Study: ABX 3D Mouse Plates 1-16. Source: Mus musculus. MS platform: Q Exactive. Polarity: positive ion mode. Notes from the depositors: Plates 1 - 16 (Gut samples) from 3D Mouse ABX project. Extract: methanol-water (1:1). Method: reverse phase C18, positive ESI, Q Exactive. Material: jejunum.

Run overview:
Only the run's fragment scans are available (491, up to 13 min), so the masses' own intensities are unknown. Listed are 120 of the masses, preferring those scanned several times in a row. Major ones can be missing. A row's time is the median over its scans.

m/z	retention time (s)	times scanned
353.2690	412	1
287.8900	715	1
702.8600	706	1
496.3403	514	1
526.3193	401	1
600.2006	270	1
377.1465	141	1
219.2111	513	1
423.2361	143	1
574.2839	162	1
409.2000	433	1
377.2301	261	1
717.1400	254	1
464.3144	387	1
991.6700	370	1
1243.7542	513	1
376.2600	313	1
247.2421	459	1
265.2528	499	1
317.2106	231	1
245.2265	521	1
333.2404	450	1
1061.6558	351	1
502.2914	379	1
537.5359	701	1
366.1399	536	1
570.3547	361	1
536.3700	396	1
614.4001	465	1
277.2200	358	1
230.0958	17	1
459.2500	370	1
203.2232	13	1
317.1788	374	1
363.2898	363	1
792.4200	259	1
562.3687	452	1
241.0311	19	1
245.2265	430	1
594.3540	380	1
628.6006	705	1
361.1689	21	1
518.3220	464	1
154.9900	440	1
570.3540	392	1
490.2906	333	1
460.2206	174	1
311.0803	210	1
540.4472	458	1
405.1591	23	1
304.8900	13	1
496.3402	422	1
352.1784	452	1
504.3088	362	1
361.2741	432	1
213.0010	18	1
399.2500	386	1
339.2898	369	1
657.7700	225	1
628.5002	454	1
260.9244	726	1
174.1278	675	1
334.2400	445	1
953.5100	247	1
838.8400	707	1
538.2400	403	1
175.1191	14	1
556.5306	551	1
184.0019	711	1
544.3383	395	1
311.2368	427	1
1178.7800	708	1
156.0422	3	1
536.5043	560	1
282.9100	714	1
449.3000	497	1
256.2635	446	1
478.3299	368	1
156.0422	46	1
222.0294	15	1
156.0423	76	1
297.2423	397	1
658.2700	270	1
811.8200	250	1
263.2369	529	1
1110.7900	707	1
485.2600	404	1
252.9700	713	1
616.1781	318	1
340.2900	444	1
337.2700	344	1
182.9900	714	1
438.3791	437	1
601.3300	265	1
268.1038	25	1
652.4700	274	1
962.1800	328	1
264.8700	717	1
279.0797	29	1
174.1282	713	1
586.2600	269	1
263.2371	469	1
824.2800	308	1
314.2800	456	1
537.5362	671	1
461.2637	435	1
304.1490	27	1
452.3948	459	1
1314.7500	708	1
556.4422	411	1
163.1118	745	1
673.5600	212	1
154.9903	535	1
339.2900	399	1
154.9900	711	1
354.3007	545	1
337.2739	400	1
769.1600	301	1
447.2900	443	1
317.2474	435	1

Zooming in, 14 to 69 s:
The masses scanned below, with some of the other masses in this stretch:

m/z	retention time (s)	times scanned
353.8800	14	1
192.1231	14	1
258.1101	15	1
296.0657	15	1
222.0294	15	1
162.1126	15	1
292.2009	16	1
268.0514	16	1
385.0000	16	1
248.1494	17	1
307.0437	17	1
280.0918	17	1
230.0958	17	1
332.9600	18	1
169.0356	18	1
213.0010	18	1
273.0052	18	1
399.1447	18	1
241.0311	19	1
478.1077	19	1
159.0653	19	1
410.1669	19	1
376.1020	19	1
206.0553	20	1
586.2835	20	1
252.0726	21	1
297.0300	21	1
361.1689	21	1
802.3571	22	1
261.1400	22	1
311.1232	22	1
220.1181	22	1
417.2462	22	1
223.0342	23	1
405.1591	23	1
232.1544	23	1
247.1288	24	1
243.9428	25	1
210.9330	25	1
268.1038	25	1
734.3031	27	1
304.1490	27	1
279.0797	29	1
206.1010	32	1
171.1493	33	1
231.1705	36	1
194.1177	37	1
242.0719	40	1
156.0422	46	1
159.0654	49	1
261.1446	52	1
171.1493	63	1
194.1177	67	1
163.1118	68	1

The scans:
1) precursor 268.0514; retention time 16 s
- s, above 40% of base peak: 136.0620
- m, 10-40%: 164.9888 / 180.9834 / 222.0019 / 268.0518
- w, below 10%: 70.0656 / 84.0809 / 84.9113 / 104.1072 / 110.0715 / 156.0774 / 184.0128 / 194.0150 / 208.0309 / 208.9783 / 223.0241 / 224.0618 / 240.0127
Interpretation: Ion formula C9H15KN3O2S+; adduct and structure open. Another ion of the same compound would help confirm this.

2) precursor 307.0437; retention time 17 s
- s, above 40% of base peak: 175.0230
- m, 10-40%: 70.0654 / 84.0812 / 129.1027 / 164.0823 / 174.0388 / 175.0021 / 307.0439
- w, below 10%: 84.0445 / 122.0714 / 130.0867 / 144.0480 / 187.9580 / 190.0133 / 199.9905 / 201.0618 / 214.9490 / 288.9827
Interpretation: Ion formula probably C10H12KN4O5+. Another ion of the same compound would help confirm this. Confidence 0.55.
Peaks: 70.0654 C4H8N+; 84.0812 C5H10N+; 122.0714 C6H8N3+; 164.0823 C8H10N3O+; 174.0388 C4H6N4O4+•; 175.0021 C5H4KN4O+; 201.0618 C6H9N4O4+; 307.0439 precursor

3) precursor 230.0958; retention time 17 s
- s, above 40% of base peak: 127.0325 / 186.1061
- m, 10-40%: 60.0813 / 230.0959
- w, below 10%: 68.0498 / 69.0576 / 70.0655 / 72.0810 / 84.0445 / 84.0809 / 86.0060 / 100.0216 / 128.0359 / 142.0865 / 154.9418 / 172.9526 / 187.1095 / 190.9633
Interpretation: [M+H]+, C9H15N3O2S, C[N+](C)(C)C(Cc1c[nH]c(=S)[nH]1)C(=O)[O-], Ergothioneine [level 2]. Class: Organic acids and derivatives / Carboxylic acids and derivatives.
Peaks: 60.0813 C3H10N+ protonated trimethylamine; 68.0498 C4H6N+; 86.0060 C3H4NS+; 100.0216 C4H6NS+; 127.0325 C5H7N2S+; 186.1061 C8H16N3S+ (loss of CO2); 230.0959 precursor

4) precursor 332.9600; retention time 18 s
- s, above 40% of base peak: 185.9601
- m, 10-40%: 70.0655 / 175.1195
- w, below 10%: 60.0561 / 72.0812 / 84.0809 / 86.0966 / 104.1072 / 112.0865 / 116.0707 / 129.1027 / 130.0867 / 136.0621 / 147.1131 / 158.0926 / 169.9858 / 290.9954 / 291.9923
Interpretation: Reads as inorganic or metal-containing ion. A better scan would help confirm this. Confidence 0.70.

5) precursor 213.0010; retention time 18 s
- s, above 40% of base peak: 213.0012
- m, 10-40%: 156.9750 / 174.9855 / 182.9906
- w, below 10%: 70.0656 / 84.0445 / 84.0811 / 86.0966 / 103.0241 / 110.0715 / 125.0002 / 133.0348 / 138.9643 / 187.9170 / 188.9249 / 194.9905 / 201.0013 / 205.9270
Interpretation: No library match. No confident formula. Losses from the precursor: H2O to 194.9905, CH2O to 182.9906.

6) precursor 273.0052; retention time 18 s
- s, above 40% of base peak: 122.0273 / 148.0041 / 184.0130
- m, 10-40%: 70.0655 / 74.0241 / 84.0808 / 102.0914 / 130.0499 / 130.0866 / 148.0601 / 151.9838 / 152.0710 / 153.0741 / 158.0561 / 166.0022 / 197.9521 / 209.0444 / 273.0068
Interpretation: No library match. No confident formula. Small ions: 70.0655 C4H8N+. Possible markers: 70.0655 (proline immonium).

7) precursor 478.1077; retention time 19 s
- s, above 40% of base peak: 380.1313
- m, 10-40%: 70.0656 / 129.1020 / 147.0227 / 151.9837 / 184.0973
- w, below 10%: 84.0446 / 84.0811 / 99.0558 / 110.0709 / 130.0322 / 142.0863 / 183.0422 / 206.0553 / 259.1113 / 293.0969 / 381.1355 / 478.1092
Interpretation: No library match. No confident formula. Losses from the precursor: H3PO4 to 380.1313. Small ions: 129.1020 C6H13N2O+, 84.0811 C5H10N+, 70.0656 C4H8N+.

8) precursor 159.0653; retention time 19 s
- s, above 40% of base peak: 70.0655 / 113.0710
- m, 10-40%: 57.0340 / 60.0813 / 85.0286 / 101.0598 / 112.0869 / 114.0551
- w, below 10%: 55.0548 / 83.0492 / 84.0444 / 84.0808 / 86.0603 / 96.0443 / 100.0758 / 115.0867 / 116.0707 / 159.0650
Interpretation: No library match. No confident formula. Small ions: 114.0551 C5H8NO2+, 113.0710 C5H9N2O+, 101.0598 C5H9O2+, 85.0286 C4H5O2+, 57.0340 C3H5O+.

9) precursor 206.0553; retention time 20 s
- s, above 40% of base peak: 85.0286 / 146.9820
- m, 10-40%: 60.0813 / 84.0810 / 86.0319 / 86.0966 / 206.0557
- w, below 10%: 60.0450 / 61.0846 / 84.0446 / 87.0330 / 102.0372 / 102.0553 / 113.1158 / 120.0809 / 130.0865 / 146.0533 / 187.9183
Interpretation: Tentatively Phosphocholine, C[N+](C)(C)CCOP(=O)([O-])O (C5H14NO4P, [M+Na]+). Confidence 0.66.
Possible structures for C5H14NO4P [M+Na]+ (probability): Phosphocholine, C[N+](C)(C)CCOP(=O)([O-])O (0.66); other (0.34)
Peaks: 60.0813 C3H10N+; 84.0810 C5H10N+; 86.0966 C5H12N+; 146.9820 C2H5NaO4P+ (loss of C3H9N); 206.0557 precursor

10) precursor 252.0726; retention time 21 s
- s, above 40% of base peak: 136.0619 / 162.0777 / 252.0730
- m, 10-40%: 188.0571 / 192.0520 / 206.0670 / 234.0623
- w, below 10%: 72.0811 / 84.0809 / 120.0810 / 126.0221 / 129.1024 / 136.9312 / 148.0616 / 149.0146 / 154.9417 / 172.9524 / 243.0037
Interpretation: Tentatively 2-(9H-purin-6-ylamino)butanedioic acid, O=C(O)CC(Nc1ncnc2[nH]cnc12)C(=O)O (C9H9N5O4, [M+H]+). Confidence 0.69. Likely class: Carboxylic acids and derivatives.
Possible structures for C9H9N5O4 [M+H]+ (probability): 2-(9H-purin-6-ylamino)butanedioic acid, O=C(O)CC(Nc1ncnc2[nH]cnc12)C(=O)O (0.69); other (0.31)
Peaks: 136.0619 C5H6N5+; 162.0777 C7H8N5+ (loss of C2H2O4); 188.0571 C8H6N5O+ (loss of CH2O2 + H2O); 192.0520 C7H6N5O2+ (loss of C2H4O2); 206.0670 C8H8N5O2+ (loss of CH2O2); 234.0623 C9H8N5O3+ (loss of H2O); 252.0730 precursor

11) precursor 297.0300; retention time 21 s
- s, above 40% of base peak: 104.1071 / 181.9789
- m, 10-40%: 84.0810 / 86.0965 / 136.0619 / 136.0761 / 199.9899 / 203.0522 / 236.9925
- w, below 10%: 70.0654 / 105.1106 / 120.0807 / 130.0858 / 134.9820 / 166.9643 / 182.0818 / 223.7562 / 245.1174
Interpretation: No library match. No confident formula. Small ions: 86.0965 C5H12N+, 84.0810 C5H10N+, 70.0654 C4H8N+. Possible markers: 86.0965 (leucine or isoleucine immonium), 84.0810 (lysine or pipecolate immonium).

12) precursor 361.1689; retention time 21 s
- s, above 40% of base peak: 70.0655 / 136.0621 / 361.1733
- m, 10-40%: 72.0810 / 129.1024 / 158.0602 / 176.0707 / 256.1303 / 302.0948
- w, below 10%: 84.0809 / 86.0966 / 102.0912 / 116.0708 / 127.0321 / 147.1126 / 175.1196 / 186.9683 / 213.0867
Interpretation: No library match. No confident formula. Losses from the precursor: C3H9N to 302.0948. Small ions: 147.1126 C6H15N2O2+, 136.0621 C5H6N5+, 129.1024 C6H13N2O+, 116.0708 C5H10NO2+, 102.0912 C5H12NO+, 86.0966 C5H12N+, 84.0809 C5H10N+, 72.0810 C4H10N+, 70.0655 C4H8N+. Possible markers: 136.0621 (protonated adenine), 70.0655 (proline immonium).

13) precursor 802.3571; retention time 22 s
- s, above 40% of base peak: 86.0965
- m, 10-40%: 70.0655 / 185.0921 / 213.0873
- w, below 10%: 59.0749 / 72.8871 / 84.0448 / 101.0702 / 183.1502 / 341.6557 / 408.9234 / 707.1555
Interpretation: Likely formula C32H51N9O15 ([M+H]+, ion C32H52N9O15+). A better scan would help confirm this. Confidence 0.70.
Possible structures for C32H51N9O15 [M+H]+ (probability): CCC(C)C(NC(=O)C1CCCN1C(=O)C(N)CC(=O)O)C(=O)NC(CCC(N)=O)C(=O)NC(CC(N)=O)C(=O)NC(C(=O)NC(CC(=O)O)C(=O)O)C(C)O (in silico) (0.11); other (0.89)
Peaks: 70.0655 C4H8N+; 84.0448 C4H6NO+; 86.0965 C5H12N+; 101.0702 C4H9N2O+; 183.1502 C10H19N2O+; 185.0921 C8H13N2O3+; 213.0873 C9H13N2O4+

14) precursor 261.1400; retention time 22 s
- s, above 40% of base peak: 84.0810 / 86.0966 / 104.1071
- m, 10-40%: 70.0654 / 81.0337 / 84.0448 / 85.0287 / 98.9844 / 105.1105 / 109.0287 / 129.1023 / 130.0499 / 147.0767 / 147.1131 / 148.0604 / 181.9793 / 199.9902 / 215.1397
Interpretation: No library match. No confident formula. Small ions: 147.1131 C6H15N2O2+, 129.1023 C6H13N2O+, 104.1071 C5H14NO+, 86.0966 C5H12N+, 84.0810 C5H10N+, 84.0448 C4H6NO+, 70.0654 C4H8N+. Possible markers: 104.1071 (choline), 86.0966 (leucine or isoleucine immonium), 84.0810 (lysine or pipecolate immonium).

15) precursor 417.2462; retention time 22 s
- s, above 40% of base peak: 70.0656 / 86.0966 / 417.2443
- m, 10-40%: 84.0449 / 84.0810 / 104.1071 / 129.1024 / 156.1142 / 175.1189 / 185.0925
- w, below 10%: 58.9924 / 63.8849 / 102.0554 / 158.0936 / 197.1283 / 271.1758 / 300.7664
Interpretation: Likely formula C17H32N6O6 ([M+H]+, ion C17H33N6O6+). Confidence 0.91. Likely class: Polypeptides.
Possible structures for C17H32N6O6 [M+H]+ (probability): glutamylleucylarginine, CC(C)CC(NC(=O)C(N)CCC(=O)O)C(=O)NC(CCCN=C(N)N)C(=O)O (0.09); CC(C)CC(NC(=O)CCC(N)C(=O)O)C(=O)NC(CCCN=C(N)N)C(=O)O (0.06); leucylglutamylarginine, CC(C)CC(N)C(=O)NC(CCC(=O)O)C(=O)NC(CCCN=C(N)N)C(=O)O (0.04); other (0.81)
Peaks: 70.0656 C4H8N+; 84.0449 C4H6NO+; 84.0810 C5H10N+; 86.0966 C5H12N+; 102.0554 C4H8NO2+; 104.1071 C5H14NO+; 129.1024 C6H13N2O+; 156.1142 C7H14N3O+; 175.1189 C6H15N4O2+; 185.0925 C8H13N2O3+; 197.1283 C10H17N2O2+; 417.2443 precursor

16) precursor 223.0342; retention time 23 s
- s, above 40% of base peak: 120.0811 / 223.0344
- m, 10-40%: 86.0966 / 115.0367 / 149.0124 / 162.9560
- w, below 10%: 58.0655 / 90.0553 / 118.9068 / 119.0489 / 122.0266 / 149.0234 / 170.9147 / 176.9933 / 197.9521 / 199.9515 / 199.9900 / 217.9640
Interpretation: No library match. No confident formula.

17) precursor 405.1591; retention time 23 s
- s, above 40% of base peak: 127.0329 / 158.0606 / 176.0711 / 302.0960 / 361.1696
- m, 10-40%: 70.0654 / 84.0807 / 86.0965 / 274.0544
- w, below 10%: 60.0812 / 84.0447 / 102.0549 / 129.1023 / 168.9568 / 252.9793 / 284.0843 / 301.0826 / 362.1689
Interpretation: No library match. Candidate ion formulas, none certain: C19H25N4O4S+ 0.55. The first would be C19H24N4O4S as [M+H]+. Assuming C19H25N4O4S+: assigned product ions: 361.1696 C18H25N4O2S+, 302.0960 C15H16N3O2S+, 274.0544 C14H12NO3S+, 176.0711 C10H10NO2+, 158.0606 C10H8NO+, 129.1023 C6H13N2O+, 127.0329 C5H7N2S+, 102.0549 C4H8NO2+, 86.0965 C5H12N+, 84.0807 C5H10N+, 84.0447 C4H6NO+, 70.0654 C4H8N+, 60.0812 C3H10N+. Losses from the precursor: CO2 to 361.1696.

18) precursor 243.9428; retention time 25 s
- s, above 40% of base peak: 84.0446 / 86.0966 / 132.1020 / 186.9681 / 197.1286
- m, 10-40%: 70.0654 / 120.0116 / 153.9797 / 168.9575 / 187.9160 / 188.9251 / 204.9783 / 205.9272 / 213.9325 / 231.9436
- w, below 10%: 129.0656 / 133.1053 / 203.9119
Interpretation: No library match. No confident formula. Losses from the precursor: CH2O to 213.9325.

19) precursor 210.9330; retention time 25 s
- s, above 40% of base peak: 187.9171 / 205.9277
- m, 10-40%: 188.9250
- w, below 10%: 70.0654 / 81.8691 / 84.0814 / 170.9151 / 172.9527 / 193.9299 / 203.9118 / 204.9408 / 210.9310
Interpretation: Reads as inorganic or metal-containing ion. Confidence 0.80.

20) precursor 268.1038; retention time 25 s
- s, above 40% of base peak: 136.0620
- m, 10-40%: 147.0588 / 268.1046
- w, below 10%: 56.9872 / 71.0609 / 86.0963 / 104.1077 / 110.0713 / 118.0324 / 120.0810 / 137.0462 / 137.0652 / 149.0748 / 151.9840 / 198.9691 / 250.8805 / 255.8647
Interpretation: Likely formula C10H13N5O4 ([M+H]+, ion C10H14N5O4+). Confidence 0.82. Likely class: Purine nucleosides.
Possible structures for C10H13N5O4 [M+H]+ (probability): Adenosine, Nc1ncnc2c1ncn2C1OC(CO)C(O)C1O (0.23); 2-(hydroxymethyl)-5-(2-imino-1H-purin-9-yl)oxolane-3,4-diol, N=c1nc2c(c[nH]1)ncn2C1OC(CO)C(O)C1O (0.04); 2-(6-aminopurin-9-yl)-5-methoxyoxolane-3,4-diol, COC1OC(n2cnc3c(N)ncnc32)C(O)C1O (0.03); other (0.70)
Peaks: 136.0620 C5H6N5+; 268.1046 precursor

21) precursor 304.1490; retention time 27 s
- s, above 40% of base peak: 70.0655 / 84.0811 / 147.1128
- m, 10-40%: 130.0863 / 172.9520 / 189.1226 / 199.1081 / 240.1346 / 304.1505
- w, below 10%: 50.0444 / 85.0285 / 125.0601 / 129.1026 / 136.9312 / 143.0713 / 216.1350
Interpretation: Ion formula probably C12H22N3O6+. Confidence 0.79.
Peaks: 70.0655 C4H8N+; 84.0811 C5H10N+; 85.0285 C4H5O2+; 125.0601 C7H9O2+; 129.1026 C6H13N2O+; 130.0863 C6H12NO2+; 143.0713 C7H11O3+; 147.1128 C6H15N2O2+; 199.1081 C9H15N2O3+; 216.1350 C9H18N3O3+ (loss of C3H4O3); 240.1346 C11H18N3O3+ (loss of CH2O2 + H2O); 304.1505 precursor

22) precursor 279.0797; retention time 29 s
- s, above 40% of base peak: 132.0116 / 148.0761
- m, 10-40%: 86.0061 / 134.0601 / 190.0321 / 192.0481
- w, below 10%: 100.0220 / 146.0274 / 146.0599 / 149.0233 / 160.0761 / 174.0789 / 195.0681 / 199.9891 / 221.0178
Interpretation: Tentatively O=C(O)C1CSC(Cc2c[nH]c3ccc(O)cc23)N1 (C13H14N2O3S, [M+H]+). Confidence 0.70. Likely class: Carboxylic acids and derivatives.
Possible structures for C13H14N2O3S [M+H]+ (probability): O=C(O)C1CSC(Cc2c[nH]c3ccc(O)cc23)N1 (0.70); other (0.30)
Peaks: 86.0061 C3H4NS+; 100.0220 C4H6NS+; 132.0116 C4H6NO2S+; 134.0601 C8H8NO+; 146.0274 C5H8NO2S+; 148.0761 C9H10NO+; 149.0233 C8H5O3+; 160.0761 C10H10NO+; 190.0321 C10H8NOS+ (loss of C3H7NO2); 192.0481 C10H10NOS+ (loss of C3H5NO2)

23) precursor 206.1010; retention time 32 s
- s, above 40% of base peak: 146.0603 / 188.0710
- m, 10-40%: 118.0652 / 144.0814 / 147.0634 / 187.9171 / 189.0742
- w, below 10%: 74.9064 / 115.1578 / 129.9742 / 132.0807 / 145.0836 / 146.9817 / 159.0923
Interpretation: [M+H]+ of C11H12N2O2, probably Tryptophan, NC(Cc1c[nH]c2ccccc12)C(=O)O. Confidence 0.74. Likely class: Indoles and derivatives. What was isolated is the M+1 isotope of that ion.

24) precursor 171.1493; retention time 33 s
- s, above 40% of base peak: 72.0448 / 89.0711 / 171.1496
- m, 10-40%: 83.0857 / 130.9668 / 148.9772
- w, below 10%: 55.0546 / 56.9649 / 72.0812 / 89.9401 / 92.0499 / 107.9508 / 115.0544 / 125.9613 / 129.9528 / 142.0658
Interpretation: Likely formula C9H18N2O ([M+H]+, ion C9H19N2O+). Confidence 0.89.
Possible structures for C9H18N2O [M+H]+ (probability): 3-Cyclohexyl-1,1-dimethylurea, CN(C)C(=O)NC1CCCCC1 (0.28); other (0.72)
Peaks: 55.0546 C4H7+; 72.0448 C3H6NO+ (loss of C6H13N); 83.0857 C6H11+ (loss of C3H8N2O); 89.0711 C3H9N2O+ (loss of C6H10); 171.1496 precursor

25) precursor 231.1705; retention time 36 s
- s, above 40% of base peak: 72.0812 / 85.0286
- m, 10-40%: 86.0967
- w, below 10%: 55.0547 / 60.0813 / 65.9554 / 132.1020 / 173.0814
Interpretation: Likely formula C11H22N2O3 ([M+H]+, ion C11H23N2O3+). Confidence 0.98. Likely class: Carboxylic acids and derivatives.
Possible structures for C11H22N2O3 [M+H]+ (probability): Valylleucine, CC(C)CC(NC(=O)C(N)C(C)C)C(=O)O (0.07); ValylIsoleucine, CCC(C)C(NC(=O)C(N)C(C)C)C(=O)O (0.07); other (0.86)
Peaks: 72.0812 C4H10N+; 85.0286 C4H5O2+; 86.0967 C5H12N+

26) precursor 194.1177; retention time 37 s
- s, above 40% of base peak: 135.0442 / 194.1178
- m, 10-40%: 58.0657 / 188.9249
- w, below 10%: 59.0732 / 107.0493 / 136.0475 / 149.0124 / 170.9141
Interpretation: [M]+ of C11H16NO2; a weak lead is (4-carboxyphenyl)methyl-trimethylazanium, C[N+](C)(C)Cc1ccc(C(=O)O)cc1 or something close to it. Confidence 0.52. Likely class: Benzene and substituted derivatives.
Possible structures for C11H16NO2 [M]+ (probability): (4-carboxyphenyl)methyl-trimethylazanium, C[N+](C)(C)Cc1ccc(C(=O)O)cc1 (0.43); (3-carboxyphenyl)methyl-trimethylazanium, C[N+](C)(C)Cc1cccc(C(=O)O)c1 (0.03); other (0.54)
Peaks: 58.0657 C3H8N+; 107.0493 C7H7O+ (loss of C4H9NO); 135.0442 C8H7O2+ (loss of C3H9N); 194.1178 precursor

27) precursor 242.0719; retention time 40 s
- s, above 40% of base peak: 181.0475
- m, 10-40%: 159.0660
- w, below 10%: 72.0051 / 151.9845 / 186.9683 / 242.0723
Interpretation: Likely triacetin, CC(=O)OCC(COC(C)=O)OC(C)=O or a close isomer (C9H14O6, [M+Na]+). What was isolated is the M+1 isotope of that ion. Confidence 0.75.

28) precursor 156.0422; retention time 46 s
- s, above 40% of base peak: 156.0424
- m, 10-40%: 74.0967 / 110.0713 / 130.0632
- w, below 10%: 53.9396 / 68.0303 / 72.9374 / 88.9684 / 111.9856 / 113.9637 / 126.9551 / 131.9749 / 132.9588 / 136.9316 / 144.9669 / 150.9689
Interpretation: Reads as inorganic or metal-containing ion. A better scan would help confirm this. Confidence 0.78.

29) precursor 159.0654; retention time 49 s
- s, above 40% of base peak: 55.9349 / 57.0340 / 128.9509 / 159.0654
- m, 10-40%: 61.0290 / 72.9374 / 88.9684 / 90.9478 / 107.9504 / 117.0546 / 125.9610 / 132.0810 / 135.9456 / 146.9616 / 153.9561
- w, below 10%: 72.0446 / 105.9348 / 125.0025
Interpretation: Ion formula probably C7H11O4+.

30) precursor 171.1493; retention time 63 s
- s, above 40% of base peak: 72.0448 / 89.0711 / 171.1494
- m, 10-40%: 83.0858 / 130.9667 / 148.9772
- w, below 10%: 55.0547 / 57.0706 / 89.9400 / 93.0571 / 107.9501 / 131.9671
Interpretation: Likely formula C9H18N2O ([M+H]+, ion C9H19N2O+). Confidence 0.90.
Possible structures for C9H18N2O [M+H]+ (probability): 3-Cyclohexyl-1,1-dimethylurea, CN(C)C(=O)NC1CCCCC1 (0.28); other (0.72)
Peaks: 55.0547 C4H7+; 72.0448 C3H6NO+ (loss of C6H13N); 83.0858 C6H11+ (loss of C3H8N2O); 89.0711 C3H9N2O+ (loss of C6H10); 171.1494 precursor

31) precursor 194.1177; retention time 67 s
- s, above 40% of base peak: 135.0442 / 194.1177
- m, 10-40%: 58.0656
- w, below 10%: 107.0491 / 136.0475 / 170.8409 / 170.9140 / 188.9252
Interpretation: Tentatively (4-carboxyphenyl)methyl-trimethylazanium, C[N+](C)(C)Cc1ccc(C(=O)O)cc1 (C11H16NO2, [M]+). Confidence 0.58.
Possible structures for C11H16NO2 [M]+ (probability): (4-carboxyphenyl)methyl-trimethylazanium, C[N+](C)(C)Cc1ccc(C(=O)O)cc1 (0.58); (3-carboxyphenyl)methyl-trimethylazanium, C[N+](C)(C)Cc1cccc(C(=O)O)c1 (0.06); other (0.36)
Peaks: 58.0656 C3H8N+; 107.0491 C7H7O+ (loss of C4H9NO); 135.0442 C8H7O2+ (loss of C3H9N); 194.1177 precursor

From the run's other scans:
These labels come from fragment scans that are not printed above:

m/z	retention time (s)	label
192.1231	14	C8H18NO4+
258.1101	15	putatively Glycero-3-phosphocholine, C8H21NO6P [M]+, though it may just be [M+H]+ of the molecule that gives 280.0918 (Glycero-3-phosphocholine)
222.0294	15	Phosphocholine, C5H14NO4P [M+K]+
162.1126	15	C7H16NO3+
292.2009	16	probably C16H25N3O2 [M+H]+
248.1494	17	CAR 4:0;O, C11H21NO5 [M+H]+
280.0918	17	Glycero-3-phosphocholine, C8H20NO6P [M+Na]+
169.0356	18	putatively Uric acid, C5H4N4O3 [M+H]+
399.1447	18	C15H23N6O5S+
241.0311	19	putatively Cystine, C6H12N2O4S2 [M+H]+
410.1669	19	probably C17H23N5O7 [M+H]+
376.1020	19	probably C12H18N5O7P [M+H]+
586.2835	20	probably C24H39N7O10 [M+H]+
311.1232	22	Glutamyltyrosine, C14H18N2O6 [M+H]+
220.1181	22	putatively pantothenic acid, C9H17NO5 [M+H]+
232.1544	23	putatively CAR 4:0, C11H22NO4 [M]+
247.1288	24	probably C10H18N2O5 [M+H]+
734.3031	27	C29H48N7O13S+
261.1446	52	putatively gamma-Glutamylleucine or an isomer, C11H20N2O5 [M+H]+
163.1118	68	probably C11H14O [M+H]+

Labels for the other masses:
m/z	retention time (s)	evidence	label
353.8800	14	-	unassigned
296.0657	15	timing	probably [M+K]+ of the molecule that gives 280.0918 (Glycero-3-phosphocholine)
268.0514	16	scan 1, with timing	probably [M+K]+ of the molecule that gives 230.0958 (putatively Ergothioneine)
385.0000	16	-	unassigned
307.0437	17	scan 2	tentatively C10H12KN4O5+
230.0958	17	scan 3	putatively Ergothioneine, C9H15N3O2S [M+H]+
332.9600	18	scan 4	probably an inorganic or metal-containing ion
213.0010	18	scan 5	unassigned
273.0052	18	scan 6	unassigned
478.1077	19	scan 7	unassigned
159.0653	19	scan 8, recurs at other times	unassigned (perhaps background, or a peak's tail)
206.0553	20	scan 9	tentatively Phosphocholine, C5H14NO4P [M+Na]+
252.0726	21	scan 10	tentatively 2-(9H-purin-6-ylamino)butanedioic acid, C9H9N5O4 [M+H]+
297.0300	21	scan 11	unassigned
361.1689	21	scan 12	unassigned
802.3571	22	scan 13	probably C32H51N9O15 [M+H]+
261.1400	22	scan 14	unassigned
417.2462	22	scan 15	probably C17H32N6O6 [M+H]+
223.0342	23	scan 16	unassigned
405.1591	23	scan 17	unassigned
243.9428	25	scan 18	unassigned
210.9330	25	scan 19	probably an inorganic or metal-containing ion
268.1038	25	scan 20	probably C10H13N5O4 [M+H]+
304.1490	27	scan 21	tentatively C12H22N3O6+
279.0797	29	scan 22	tentatively O=C(O)C1CSC(Cc2c[nH]c3ccc(O)cc23)N1, C13H14N2O3S [M+H]+
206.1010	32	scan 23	perhaps an isotope peak of C11H13N2O2+
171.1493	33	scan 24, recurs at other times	probably C9H18N2O [M+H]+ (perhaps background, or a peak's tail)
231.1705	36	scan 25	probably C11H22N2O3 [M+H]+
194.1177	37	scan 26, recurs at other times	tentatively (4-carboxyphenyl)methyl-trimethylazanium or an isomer, C11H16NO2 [M]+, usually a lab contaminant (perhaps background, or a peak's tail)
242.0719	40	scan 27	perhaps an isotope peak of C9H14NaO6+
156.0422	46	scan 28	probably an inorganic or metal-containing ion
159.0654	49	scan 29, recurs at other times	tentatively C7H11O4+ (perhaps background, or a peak's tail)
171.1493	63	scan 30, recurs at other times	probably C9H18N2O [M+H]+ (perhaps background, or a peak's tail)
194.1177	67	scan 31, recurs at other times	tentatively (4-carboxyphenyl)methyl-trimethylazanium, C11H16NO2 [M]+, usually a lab contaminant (perhaps background, or a peak's tail)

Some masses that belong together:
- At 17 s, 2 masses probably come from one molecule, Glycero-3-phosphocholine (C8H20NO6P): 280.0918 [M+Na]+ and 296.0657 [M+K]+.
- At 17 s, 2 masses probably come from one molecule, putatively Ergothioneine (C9H15N3O2S): 230.0958 [M+H]+ and 268.0514 [M+K]+.